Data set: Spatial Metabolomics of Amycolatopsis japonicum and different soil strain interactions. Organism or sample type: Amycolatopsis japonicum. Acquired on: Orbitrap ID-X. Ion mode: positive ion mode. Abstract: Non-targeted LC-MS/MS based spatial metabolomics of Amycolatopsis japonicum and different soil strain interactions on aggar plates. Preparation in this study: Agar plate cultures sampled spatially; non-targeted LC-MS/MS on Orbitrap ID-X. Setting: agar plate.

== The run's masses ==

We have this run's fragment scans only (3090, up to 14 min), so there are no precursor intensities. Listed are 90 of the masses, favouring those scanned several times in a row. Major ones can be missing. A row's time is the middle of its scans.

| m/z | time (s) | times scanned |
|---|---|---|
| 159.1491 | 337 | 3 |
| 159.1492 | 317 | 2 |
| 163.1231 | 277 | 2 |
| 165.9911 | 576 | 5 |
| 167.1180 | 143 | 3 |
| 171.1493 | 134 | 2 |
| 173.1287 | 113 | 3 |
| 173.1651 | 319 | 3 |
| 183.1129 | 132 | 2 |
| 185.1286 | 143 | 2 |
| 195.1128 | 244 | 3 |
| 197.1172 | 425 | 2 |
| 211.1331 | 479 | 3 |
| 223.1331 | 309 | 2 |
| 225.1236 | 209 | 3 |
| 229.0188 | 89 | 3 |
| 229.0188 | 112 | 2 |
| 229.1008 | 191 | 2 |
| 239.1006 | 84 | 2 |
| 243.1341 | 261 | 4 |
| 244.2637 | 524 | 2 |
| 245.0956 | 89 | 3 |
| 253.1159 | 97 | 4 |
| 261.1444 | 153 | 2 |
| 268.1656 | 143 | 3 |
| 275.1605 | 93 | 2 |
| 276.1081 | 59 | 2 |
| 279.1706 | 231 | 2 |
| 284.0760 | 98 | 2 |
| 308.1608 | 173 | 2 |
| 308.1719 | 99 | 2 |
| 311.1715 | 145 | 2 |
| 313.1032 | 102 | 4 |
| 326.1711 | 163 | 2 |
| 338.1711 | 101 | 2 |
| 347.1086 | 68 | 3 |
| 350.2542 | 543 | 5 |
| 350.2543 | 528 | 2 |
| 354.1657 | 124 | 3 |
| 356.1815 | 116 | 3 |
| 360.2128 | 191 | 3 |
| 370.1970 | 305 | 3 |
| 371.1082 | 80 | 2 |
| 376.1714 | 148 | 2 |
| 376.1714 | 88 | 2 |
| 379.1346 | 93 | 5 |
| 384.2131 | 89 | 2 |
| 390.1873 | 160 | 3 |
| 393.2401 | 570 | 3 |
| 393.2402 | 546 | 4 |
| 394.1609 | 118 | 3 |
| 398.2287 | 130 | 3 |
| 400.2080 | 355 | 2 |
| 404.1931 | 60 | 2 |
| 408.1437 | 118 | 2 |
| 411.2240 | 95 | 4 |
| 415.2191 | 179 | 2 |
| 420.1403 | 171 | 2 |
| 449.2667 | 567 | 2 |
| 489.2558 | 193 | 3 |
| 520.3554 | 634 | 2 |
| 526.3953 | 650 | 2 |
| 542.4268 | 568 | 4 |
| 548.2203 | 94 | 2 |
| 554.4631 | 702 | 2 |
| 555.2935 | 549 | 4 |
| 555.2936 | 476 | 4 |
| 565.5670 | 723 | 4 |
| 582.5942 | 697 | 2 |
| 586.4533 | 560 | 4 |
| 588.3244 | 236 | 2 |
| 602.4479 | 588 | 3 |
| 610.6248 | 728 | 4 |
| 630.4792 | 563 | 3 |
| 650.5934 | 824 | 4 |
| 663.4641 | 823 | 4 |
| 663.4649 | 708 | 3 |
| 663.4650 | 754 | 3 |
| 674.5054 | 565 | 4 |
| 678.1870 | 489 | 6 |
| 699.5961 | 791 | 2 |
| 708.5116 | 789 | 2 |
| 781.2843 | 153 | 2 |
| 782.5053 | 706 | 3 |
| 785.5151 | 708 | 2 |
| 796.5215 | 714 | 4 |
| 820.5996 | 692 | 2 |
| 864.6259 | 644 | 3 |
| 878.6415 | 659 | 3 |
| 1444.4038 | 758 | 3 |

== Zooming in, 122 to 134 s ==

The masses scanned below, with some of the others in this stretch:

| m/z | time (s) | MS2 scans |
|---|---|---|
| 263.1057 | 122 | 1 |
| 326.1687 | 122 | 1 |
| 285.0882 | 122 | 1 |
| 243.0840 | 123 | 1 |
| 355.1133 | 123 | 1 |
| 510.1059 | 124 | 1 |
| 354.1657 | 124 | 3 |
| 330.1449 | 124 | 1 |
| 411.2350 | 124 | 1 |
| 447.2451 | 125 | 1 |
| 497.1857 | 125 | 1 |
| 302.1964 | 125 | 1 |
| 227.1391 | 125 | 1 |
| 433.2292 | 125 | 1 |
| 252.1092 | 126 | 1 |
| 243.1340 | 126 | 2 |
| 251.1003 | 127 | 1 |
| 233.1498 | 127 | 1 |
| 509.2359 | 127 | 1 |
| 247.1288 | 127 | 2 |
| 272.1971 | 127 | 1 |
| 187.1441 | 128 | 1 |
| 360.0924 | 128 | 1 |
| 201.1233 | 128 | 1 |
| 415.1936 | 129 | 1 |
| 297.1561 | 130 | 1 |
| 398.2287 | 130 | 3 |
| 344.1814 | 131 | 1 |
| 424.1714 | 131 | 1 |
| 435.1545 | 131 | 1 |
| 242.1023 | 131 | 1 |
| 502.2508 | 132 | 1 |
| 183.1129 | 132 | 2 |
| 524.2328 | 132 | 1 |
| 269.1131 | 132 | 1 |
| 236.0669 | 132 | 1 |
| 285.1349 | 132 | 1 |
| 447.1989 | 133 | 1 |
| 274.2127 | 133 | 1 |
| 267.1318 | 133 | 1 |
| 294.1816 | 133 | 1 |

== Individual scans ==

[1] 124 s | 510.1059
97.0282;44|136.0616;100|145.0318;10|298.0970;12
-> C16H25N5O10PS+; most likely C16H24N5O10PS as [M+H]+. No structure assigned. (p = 0.83). Class: Purine nucleotides.
Ranked candidates for C16H24N5O10PS [M+H]+: CSCC1OC(n2cnc3c(=N)n(C4OC(COP(=O)(O)O)C(O)C4O)cnc32)C(O)C1O (in silico): 11%; none of these: 89%
Peak assignments: 97.0282 = C5H5O2+; 136.0616 = C5H6N5+; 145.0318 = C6H9O2S+

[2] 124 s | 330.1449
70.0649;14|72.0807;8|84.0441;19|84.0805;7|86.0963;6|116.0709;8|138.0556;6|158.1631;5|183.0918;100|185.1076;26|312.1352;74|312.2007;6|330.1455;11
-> Best ion formula, uncertain: C17H20N3O4+. (p = 0.80).
Peak assignments: 70.0649 = C4H8N+; 72.0807 = C4H10N+; 84.0441 = C4H6NO+; 84.0805 = C5H10N+; 86.0963 = C5H12N+; 116.0709 = C5H10NO2+; 138.0556 = C7H8NO2+ (loss of C10H12N2O2); 183.0918 = C12H11N2+ (loss of C5H9NO4); 185.1076 = C12H13N2+ (loss of C5H7NO4); 330.1455 = precursor

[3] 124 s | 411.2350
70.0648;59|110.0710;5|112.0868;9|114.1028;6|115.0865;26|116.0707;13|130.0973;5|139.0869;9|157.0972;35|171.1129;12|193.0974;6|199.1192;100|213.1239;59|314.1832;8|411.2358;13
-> C18H31N6O5+; most likely C18H30N6O5 as [M+H]+. No structure assigned. (p = 1.00). Class: Polypeptides.
Ranked candidates for C18H30N6O5 [M+H]+: CC(=O)NC(CCCNC(=N)N)C(=O)N1CCCC1C(=O)N1CCCC1C(=O)O (in silico): 16%; none of these: 84%
Peak assignments: 70.0648 = C4H8N+; 110.0710 = C5H8N3+; 112.0868 = C5H10N3+; 114.1028 = C5H12N3+; 115.0865 = C5H11N2O+; 116.0707 = C5H10NO2+; 130.0973 = C5H12N3O+; 139.0869 = C7H11N2O+; 157.0972 = C7H13N2O2+; 171.1129 = C8H15N2O2+; 193.0974 = C10H13N2O2+; 199.1192 = C8H15N4O2+; 213.1239 = C10H17N2O3+ (loss of C8H14N4O2); 411.2358 = precursor

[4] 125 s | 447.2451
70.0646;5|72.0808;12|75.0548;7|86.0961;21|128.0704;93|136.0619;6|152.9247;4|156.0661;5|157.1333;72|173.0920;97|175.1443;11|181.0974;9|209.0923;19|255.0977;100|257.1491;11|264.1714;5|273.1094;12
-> Best ion formula, uncertain: C19H35N4O8+. This scan alone may not settle the call. (p = 0.59).
Ranked candidates for C19H34N4O8 [M+H]+: CCC(C)C(N)C(=O)NC(C(=O)NC(CCC(=O)O)C(=O)NC(CO)C(=O)O)C(C)C (in silico): 10%; none of these: 90%
Peak assignments: 70.0646 = C4H8N+; 72.0808 = C4H10N+; 75.0548 = C2H7N2O+; 86.0961 = C5H12N+; 128.0704 = C6H10NO2+; 156.0661 = C7H10NO3+; 157.1333 = C8H17N2O+; 173.0920 = C7H13N2O3+; 175.1443 = C8H19N2O2+; 181.0974 = C9H13N2O2+; 209.0923 = C10H13N2O3+; 255.0977 = C11H15N2O5+ (loss of C8H20N2O3); 257.1491 = C12H21N2O4+ (loss of C7H14N2O4)

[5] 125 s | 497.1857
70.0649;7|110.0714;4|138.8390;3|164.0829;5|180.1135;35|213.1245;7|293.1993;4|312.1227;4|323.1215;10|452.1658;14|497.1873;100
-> C19H30N4NaO10+; most likely C19H30N4O10 as [M+Na]+. No structure assigned. Another ion of the same compound would help confirm this. (p = 0.82).
Peak assignments: 70.0649 = C4H8N+; 110.0714 = C5H8N3+; 164.0829 = C10H12O2+•; 180.1135 = C9H14N3O+; 213.1245 = C13H18NaO+; 293.1993 = C18H26N2Na+; 312.1227 = C18H18NO4+; 323.1215 = C13H20N2NaO6+ (loss of C6H10N2O4); 497.1873 = precursor

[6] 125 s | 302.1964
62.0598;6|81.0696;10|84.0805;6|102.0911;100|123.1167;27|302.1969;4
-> [M+H]+ of C15H27NO5; best candidate, uncertain: CC1(C)CC(OC(=O)CCC(=O)O)CC(C)(C)N1CCO. (p = 0.65).
Ranked candidates for C15H27NO5 [M+H]+: CC1(C)CC(OC(=O)CCC(=O)O)CC(C)(C)N1CCO: 65%; CC1(C)CC(O)CC(C)(C)N1CCOC(=O)CCC(=O)O: 5%; CCON1C(C)(C)CC(OC(=O)CCC(=O)O)CC1(C)C: 4%; CC(O)N1C(C)(C)CC(OC(=O)CCC(=O)O)CC1(C)C: 3%; none of these: 23%
Peak assignments: 62.0598 = C2H8NO+; 81.0696 = C6H9+; 84.0805 = C5H10N+; 102.0911 = C5H12NO+; 123.1167 = C9H15+ (loss of C6H13NO5); 302.1969 = precursor

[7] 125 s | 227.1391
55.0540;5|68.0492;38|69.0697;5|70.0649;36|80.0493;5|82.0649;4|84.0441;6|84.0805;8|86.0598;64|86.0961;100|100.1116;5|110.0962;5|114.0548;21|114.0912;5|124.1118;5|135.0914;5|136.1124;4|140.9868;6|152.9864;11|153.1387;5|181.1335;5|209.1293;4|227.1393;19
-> [M+H]+ of C11H18N2O3; a weak lead is cyclo(L-Leu-L-4-Hyp), CC(C)CC1NC(=O)C2CC(O)CN2C1=O or something close to it. (p = 0.69). Class: Carboxylic acids and derivatives.
Ranked candidates for C11H18N2O3 [M+H]+: cyclo(L-Leu-L-4-Hyp), CC(C)CC1NC(=O)C2CC(O)CN2C1=O: 41%; CC(C)CC1NC(=O)C2C(O)CCN2C1=O: 26%; CCC(C)C1NC(=O)C2C(O)CCN2C1=O: 5%; CCC(C)C1NC(=O)C2CCC(O)N2C1=O: 4%; CC(C)CC1N=C(O)C2CCC(O)N2C1=O: 3%; none of these: 21%
Peak assignments: 55.0540 = C4H7+ (loss of C7H12N2O3); 68.0492 = C4H6N+ (loss of C7H13NO3); 69.0697 = C5H9+ (loss of C6H10N2O3); 70.0649 = C4H8N+ (loss of C7H11NO3); 80.0493 = C5H6N+ (loss of C6H13NO3); 82.0649 = C5H8N+ (loss of C6H11NO3); 84.0441 = C4H6NO+ (loss of C7H13NO2); 84.0805 = C5H10N+ (loss of C6H9NO3); 86.0598 = C4H8NO+ (loss of C7H11NO2); 86.0961 = C5H12N+ (loss of C6H7NO3); 100.1116 = C6H14N+ (loss of C5H5NO3); 110.0962 = C7H12N+ (loss of C4H7NO3); 114.0548 = C5H8NO2+ (loss of C6H11NO); 114.0912 = C6H12NO+ (loss of C5H7NO2); 124.1118 = C8H14N+ (loss of C3H5NO3); 135.0914 = C8H11N2+ (loss of C3H8O3); 136.1124 = C9H14N+ (loss of C2H5NO3); 153.1387 = C9H17N2+ (loss of C2H2O3); 181.1335 = C10H17N2O+ (loss of CH2O2); 227.1393 = precursor

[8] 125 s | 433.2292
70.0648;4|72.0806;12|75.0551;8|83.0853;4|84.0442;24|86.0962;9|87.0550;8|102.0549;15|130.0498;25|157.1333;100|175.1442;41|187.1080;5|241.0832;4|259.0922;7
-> C18H33N4O8+; most likely C18H32N4O8 as [M+H]+. No structure assigned. (p = 0.95). Class: Carboxylic acids and derivatives.
Peak assignments: 70.0648 = C4H8N+; 72.0806 = C4H10N+; 75.0551 = C2H7N2O+; 83.0853 = C6H11+; 84.0442 = C4H6NO+; 86.0962 = C5H12N+; 87.0550 = C3H7N2O+; 102.0549 = C4H8NO2+; 130.0498 = C5H8NO3+; 157.1333 = C8H17N2O+; 175.1442 = C8H19N2O2+; 187.1080 = C8H15N2O3+; 259.0922 = C10H15N2O6+ (loss of C8H18N2O2)

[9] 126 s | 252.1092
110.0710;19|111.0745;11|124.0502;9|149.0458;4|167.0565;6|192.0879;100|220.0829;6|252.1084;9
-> C10H14N5O3+; most likely C10H13N5O3 as [M+H]+. No structure assigned. (p = 0.79).
Peak assignments: 110.0710 = C5H8N3+ (loss of C5H6N2O3); 124.0502 = C5H6N3O+ (loss of C5H8N2O2); 149.0458 = C6H5N4O+ (loss of C4H9NO2); 167.0565 = C6H7N4O2+ (loss of C4H7NO); 192.0879 = C8H10N5O+ (loss of C2H4O2); 220.0829 = C9H10N5O2+ (loss of CH4O); 252.1084 = precursor

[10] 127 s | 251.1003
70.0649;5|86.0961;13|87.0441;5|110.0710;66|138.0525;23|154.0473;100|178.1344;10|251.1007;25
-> C10H16N2NaO4+; most likely C10H16N2O4 as [M+Na]+. No structure assigned. (p = 0.98).
Ranked candidates for C10H16N2O4 [M+Na]+: 1-[(2S)-2-acetamidopropanoyl]pyrrolidine-2-carboxylic acid, CC(=O)NC(C)C(=O)N1CCCC1C(=O)O: 11%; Hydroxyprolyl-Proline, O=C(O)C1CCCN1C(=O)C1CC(O)CN1: 5%; none of these: 84%
Peak assignments: 70.0649 = C4H8N+ (loss of C6H8NNaO4); 86.0961 = C5H12N+ (loss of C5H4NNaO4); 87.0441 = C4H7O2+ (loss of C6H9N2NaO2); 138.0525 = C5H9NNaO2+ (loss of C5H7NO2); 154.0473 = C5H9NNaO3+ (loss of C5H7NO); 251.1007 = precursor

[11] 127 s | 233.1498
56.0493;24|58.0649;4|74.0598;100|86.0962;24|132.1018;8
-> C10H21N2O4+; most likely C10H20N2O4 as [M+H]+. No structure assigned. (p = 0.99). Class: Carboxylic acids and derivatives.
Peak assignments: 56.0493 = C3H6N+ (loss of C7H15NO4); 58.0649 = C3H8N+ (loss of C7H13NO4); 74.0598 = C3H8NO+ (loss of C7H13NO3); 86.0962 = C5H12N+ (loss of C5H9NO4); 132.1018 = C6H14NO2+ (loss of C4H7NO2)

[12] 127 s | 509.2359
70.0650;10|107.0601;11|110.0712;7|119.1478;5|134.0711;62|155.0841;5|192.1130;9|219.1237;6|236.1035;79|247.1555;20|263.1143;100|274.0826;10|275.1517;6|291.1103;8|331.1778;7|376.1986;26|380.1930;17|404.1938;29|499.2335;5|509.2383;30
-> Neutral losses: C5H7NO3 to 380.1930. Small ions: 134.0711 C7H8N3+, 110.0712 C5H8N3+, 107.0601 C6H7N2+, 70.0650 C4H8N+. No confident formula. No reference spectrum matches.

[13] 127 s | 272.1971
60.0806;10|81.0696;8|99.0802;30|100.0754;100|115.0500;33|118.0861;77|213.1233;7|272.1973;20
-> Best ion formula, uncertain: C13H26N3O3+. (p = 0.59).
Peak assignments: 60.0806 = C3H10N+; 81.0696 = C6H9+ (loss of C7H17N3O3); 99.0802 = C6H11O+ (loss of C7H15N3O2); 100.0754 = C5H10NO+ (loss of C8H16N2O2); 115.0500 = C4H7N2O2+ (loss of C9H19NO); 118.0861 = C5H12NO2+ (loss of C8H14N2O); 213.1233 = C10H17N2O3+ (loss of C3H9N); 272.1973 = precursor

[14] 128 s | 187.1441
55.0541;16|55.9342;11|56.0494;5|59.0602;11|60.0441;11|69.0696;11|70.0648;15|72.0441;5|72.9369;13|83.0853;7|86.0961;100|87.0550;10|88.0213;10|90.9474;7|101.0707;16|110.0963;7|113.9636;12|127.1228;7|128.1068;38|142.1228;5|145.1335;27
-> Composition C9H19N2O2+; not identified further. May be an in-source fragment. (p = 0.99).
Peak assignments: 55.0541 = C4H7+ (loss of C5H12N2O2); 56.0494 = C3H6N+ (loss of C6H13NO2); 59.0602 = C2H7N2+ (loss of C7H12O2); 60.0441 = C2H6NO+ (loss of C7H13NO); 69.0696 = C5H9+ (loss of C4H10N2O2); 70.0648 = C4H8N+ (loss of C5H11NO2); 72.0441 = C3H6NO+ (loss of C6H13NO); 83.0853 = C6H11+ (loss of C3H8N2O2); 86.0961 = C5H12N+ (loss of C4H7NO2); 87.0550 = C3H7N2O+ (loss of C6H12O); 101.0707 = C4H9N2O+ (loss of C5H10O); 110.0963 = C7H12N+ (loss of C2H7NO2); 127.1228 = C7H15N2+ (loss of C2H4O2); 128.1068 = C7H14NO+ (loss of C2H5NO); 142.1228 = C8H16NO+ (loss of CH3NO); 145.1335 = C7H17N2O+ (loss of C2H2O)

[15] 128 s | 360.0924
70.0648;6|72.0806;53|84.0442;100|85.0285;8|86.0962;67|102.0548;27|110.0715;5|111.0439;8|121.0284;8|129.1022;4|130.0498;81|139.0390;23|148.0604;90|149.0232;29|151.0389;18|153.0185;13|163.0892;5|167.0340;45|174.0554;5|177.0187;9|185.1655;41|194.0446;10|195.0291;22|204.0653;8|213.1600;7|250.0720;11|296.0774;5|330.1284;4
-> Formula only (level 4): ion C14H18NO10+; adduct uncertain.
Peak assignments: 70.0648 = C4H8N+; 72.0806 = C4H10N+; 84.0442 = C4H6NO+; 85.0285 = C4H5O2+; 86.0962 = C5H12N+; 102.0548 = C4H8NO2+; 111.0439 = C6H7O2+; 121.0284 = C7H5O2+; 130.0498 = C5H8NO3+; 139.0390 = C7H7O3+; 148.0604 = C5H10NO4+; 149.0232 = C8H5O3+; 151.0389 = C8H7O3+; 153.0185 = C7H5O4+; 167.0340 = C8H7O4+ (loss of C6H11NO6); 174.0554 = C10H8NO2+ (loss of C4H10O8); 177.0187 = C9H5O4+ (loss of C5H13NO6); 194.0446 = C9H8NO4+ (loss of C5H10O6); 195.0291 = C9H7O5+ (loss of C5H11NO5); 204.0653 = C11H10NO3+ (loss of C3H8O7)

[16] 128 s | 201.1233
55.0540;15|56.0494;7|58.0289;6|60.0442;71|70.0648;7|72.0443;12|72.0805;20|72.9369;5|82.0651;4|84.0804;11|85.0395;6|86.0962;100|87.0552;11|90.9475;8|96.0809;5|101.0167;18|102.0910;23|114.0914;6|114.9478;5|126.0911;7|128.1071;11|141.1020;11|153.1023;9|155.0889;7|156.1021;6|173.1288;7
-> C9H17N2O3+; most likely C9H16N2O3 as [M+H]+. No structure assigned. (p = 0.80).
Ranked candidates for C9H16N2O3 [M+H]+: CC(C)CC1N=C(O)C(CO)N=C1O: 16%; none of these: 84%
Peak assignments: 55.0540 = C4H7+ (loss of C5H10N2O3); 56.0494 = C3H6N+ (loss of C6H11NO3); 58.0289 = C2H4NO+ (loss of C7H13NO2); 60.0442 = C2H6NO+ (loss of C7H11NO2); 70.0648 = C4H8N+ (loss of C5H9NO3); 72.0443 = C3H6NO+ (loss of C6H11NO2); 72.0805 = C4H10N+ (loss of C5H7NO3); 82.0651 = C5H8N+ (loss of C4H9NO3); 84.0804 = C5H10N+ (loss of C4H7NO3); 85.0395 = C3H5N2O+ (loss of C6H12O2); 86.0962 = C5H12N+ (loss of C4H5NO3); 87.0552 = C3H7N2O+ (loss of C6H10O2); 96.0809 = C6H10N+ (loss of C3H7NO3); 102.0910 = C5H12NO+ (loss of C4H5NO2); 114.0914 = C6H12NO+ (loss of C3H5NO2); 126.0911 = C7H12NO+ (loss of C2H5NO2); 128.1071 = C7H14NO+ (loss of C2H3NO2); 141.1020 = C7H13N2O+ (loss of C2H4O2); 153.1023 = C8H13N2O+ (loss of CH4O2); 156.1021 = C8H14NO2+ (loss of CH3NO); 173.1288 = C8H17N2O2+ (loss of CO)

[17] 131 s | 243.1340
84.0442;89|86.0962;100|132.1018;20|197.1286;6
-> Composition C11H19N2O4+; not identified further. (p = 1.00).
Peak assignments: 84.0442 = C4H6NO+ (loss of C7H13NO3); 86.0962 = C5H12N+ (loss of C6H7NO4); 132.1018 = C6H14NO2+ (loss of C5H5NO2); 197.1286 = C10H17N2O2+ (loss of CH2O2)

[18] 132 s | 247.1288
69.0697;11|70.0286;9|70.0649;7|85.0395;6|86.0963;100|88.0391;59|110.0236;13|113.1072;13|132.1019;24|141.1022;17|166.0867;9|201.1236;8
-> Tentative: aspartylleucine (C10H18N2O5, [M+H]+), C(C(=O)O)C(N)C(=O)NC(CC(C)C)C(=O)O, or a close isomer.
Peak assignments: 69.0697 = C5H9+ (loss of C5H10N2O5); 70.0286 = C3H4NO+ (loss of C7H15NO4); 70.0649 = C4H8N+ (loss of C6H11NO5); 85.0395 = C3H5N2O+ (loss of C7H14O4); 86.0963 = C5H12N+ (loss of C5H7NO5); 88.0391 = C3H6NO2+ (loss of C7H13NO3); 110.0236 = C5H4NO2+; 113.1072 = C6H13N2+ (loss of C4H6O5); 132.1019 = C6H14NO2+ (loss of C4H5NO3); 141.1022 = C7H13N2O+ (loss of C3H6O4); 166.0867 = C9H12NO2+; 201.1236 = C9H17N2O3+ (loss of CH2O2)

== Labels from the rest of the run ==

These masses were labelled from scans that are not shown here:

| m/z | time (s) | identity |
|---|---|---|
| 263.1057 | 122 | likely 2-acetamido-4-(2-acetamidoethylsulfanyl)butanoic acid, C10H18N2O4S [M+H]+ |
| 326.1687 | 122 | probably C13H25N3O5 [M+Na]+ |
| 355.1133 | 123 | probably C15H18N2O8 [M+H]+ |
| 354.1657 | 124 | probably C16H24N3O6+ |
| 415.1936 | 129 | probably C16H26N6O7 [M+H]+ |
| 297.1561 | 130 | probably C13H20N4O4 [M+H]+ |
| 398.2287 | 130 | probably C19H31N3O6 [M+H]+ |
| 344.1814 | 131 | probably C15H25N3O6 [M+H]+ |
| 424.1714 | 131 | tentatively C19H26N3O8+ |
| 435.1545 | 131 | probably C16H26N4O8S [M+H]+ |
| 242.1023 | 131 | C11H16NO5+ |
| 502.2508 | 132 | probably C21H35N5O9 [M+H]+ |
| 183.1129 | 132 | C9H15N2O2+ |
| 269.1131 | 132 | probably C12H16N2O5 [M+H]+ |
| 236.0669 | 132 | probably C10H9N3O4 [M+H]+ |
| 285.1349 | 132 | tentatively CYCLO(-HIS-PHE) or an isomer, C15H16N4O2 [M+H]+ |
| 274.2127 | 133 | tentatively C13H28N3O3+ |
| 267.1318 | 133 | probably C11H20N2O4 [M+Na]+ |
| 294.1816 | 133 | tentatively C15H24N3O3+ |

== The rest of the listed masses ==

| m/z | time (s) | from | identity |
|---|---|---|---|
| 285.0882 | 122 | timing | probably [M+Na]+ of the molecule that gives 263.1057 (C10H18N2O4S) |
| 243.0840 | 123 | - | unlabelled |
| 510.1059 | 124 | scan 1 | probably C16H24N5O10PS [M+H]+ |
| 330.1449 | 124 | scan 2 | tentatively C17H20N3O4+ |
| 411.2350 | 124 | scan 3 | probably C18H30N6O5 [M+H]+ |
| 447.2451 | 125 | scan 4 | tentatively C19H35N4O8+ |
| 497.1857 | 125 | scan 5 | probably C19H30N4O10 [M+Na]+ |
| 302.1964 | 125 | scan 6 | tentatively CC1(C)CC(OC(=O)CCC(=O)O)CC(C)(C)N1CCO, C15H27NO5 [M+H]+, usually a lab contaminant |
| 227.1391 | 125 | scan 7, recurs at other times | tentatively cyclo(L-Leu-L-4-Hyp) or an isomer, C11H18N2O3 [M+H]+ (perhaps background, or a peak's tail) |
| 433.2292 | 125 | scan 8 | probably C18H32N4O8 [M+H]+ |
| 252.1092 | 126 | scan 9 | probably C10H13N5O3 [M+H]+ |
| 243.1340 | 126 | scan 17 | C11H19N2O4+ |
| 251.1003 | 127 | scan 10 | probably C10H16N2O4 [M+Na]+ |
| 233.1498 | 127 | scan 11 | probably C10H20N2O4 [M+H]+ |
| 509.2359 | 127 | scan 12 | unlabelled |
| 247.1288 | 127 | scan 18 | tentatively aspartylleucine or an isomer, C10H18N2O5 [M+H]+ |
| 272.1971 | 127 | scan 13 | tentatively C13H26N3O3+ |
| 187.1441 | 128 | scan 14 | C9H19N2O2+ |
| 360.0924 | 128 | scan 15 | C14H18NO10+ |
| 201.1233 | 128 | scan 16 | probably C9H16N2O3 [M+H]+ |
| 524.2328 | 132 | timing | probably [M+Na]+ of the molecule that gives 502.2508 (C21H35N5O9) |
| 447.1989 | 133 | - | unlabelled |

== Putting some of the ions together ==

- At 122 s, 2 masses probably come from one molecule, likely 2-acetamido-4-(2-acetamidoethylsulfanyl)butanoic acid (C10H18N2O4S): 263.1057 [M+H]+ and 285.0882 [M+Na]+.
- At 132 s, 2 masses probably come from one molecule, C21H35N5O9: 502.2508 [M+H]+ and 524.2328 [M+Na]+.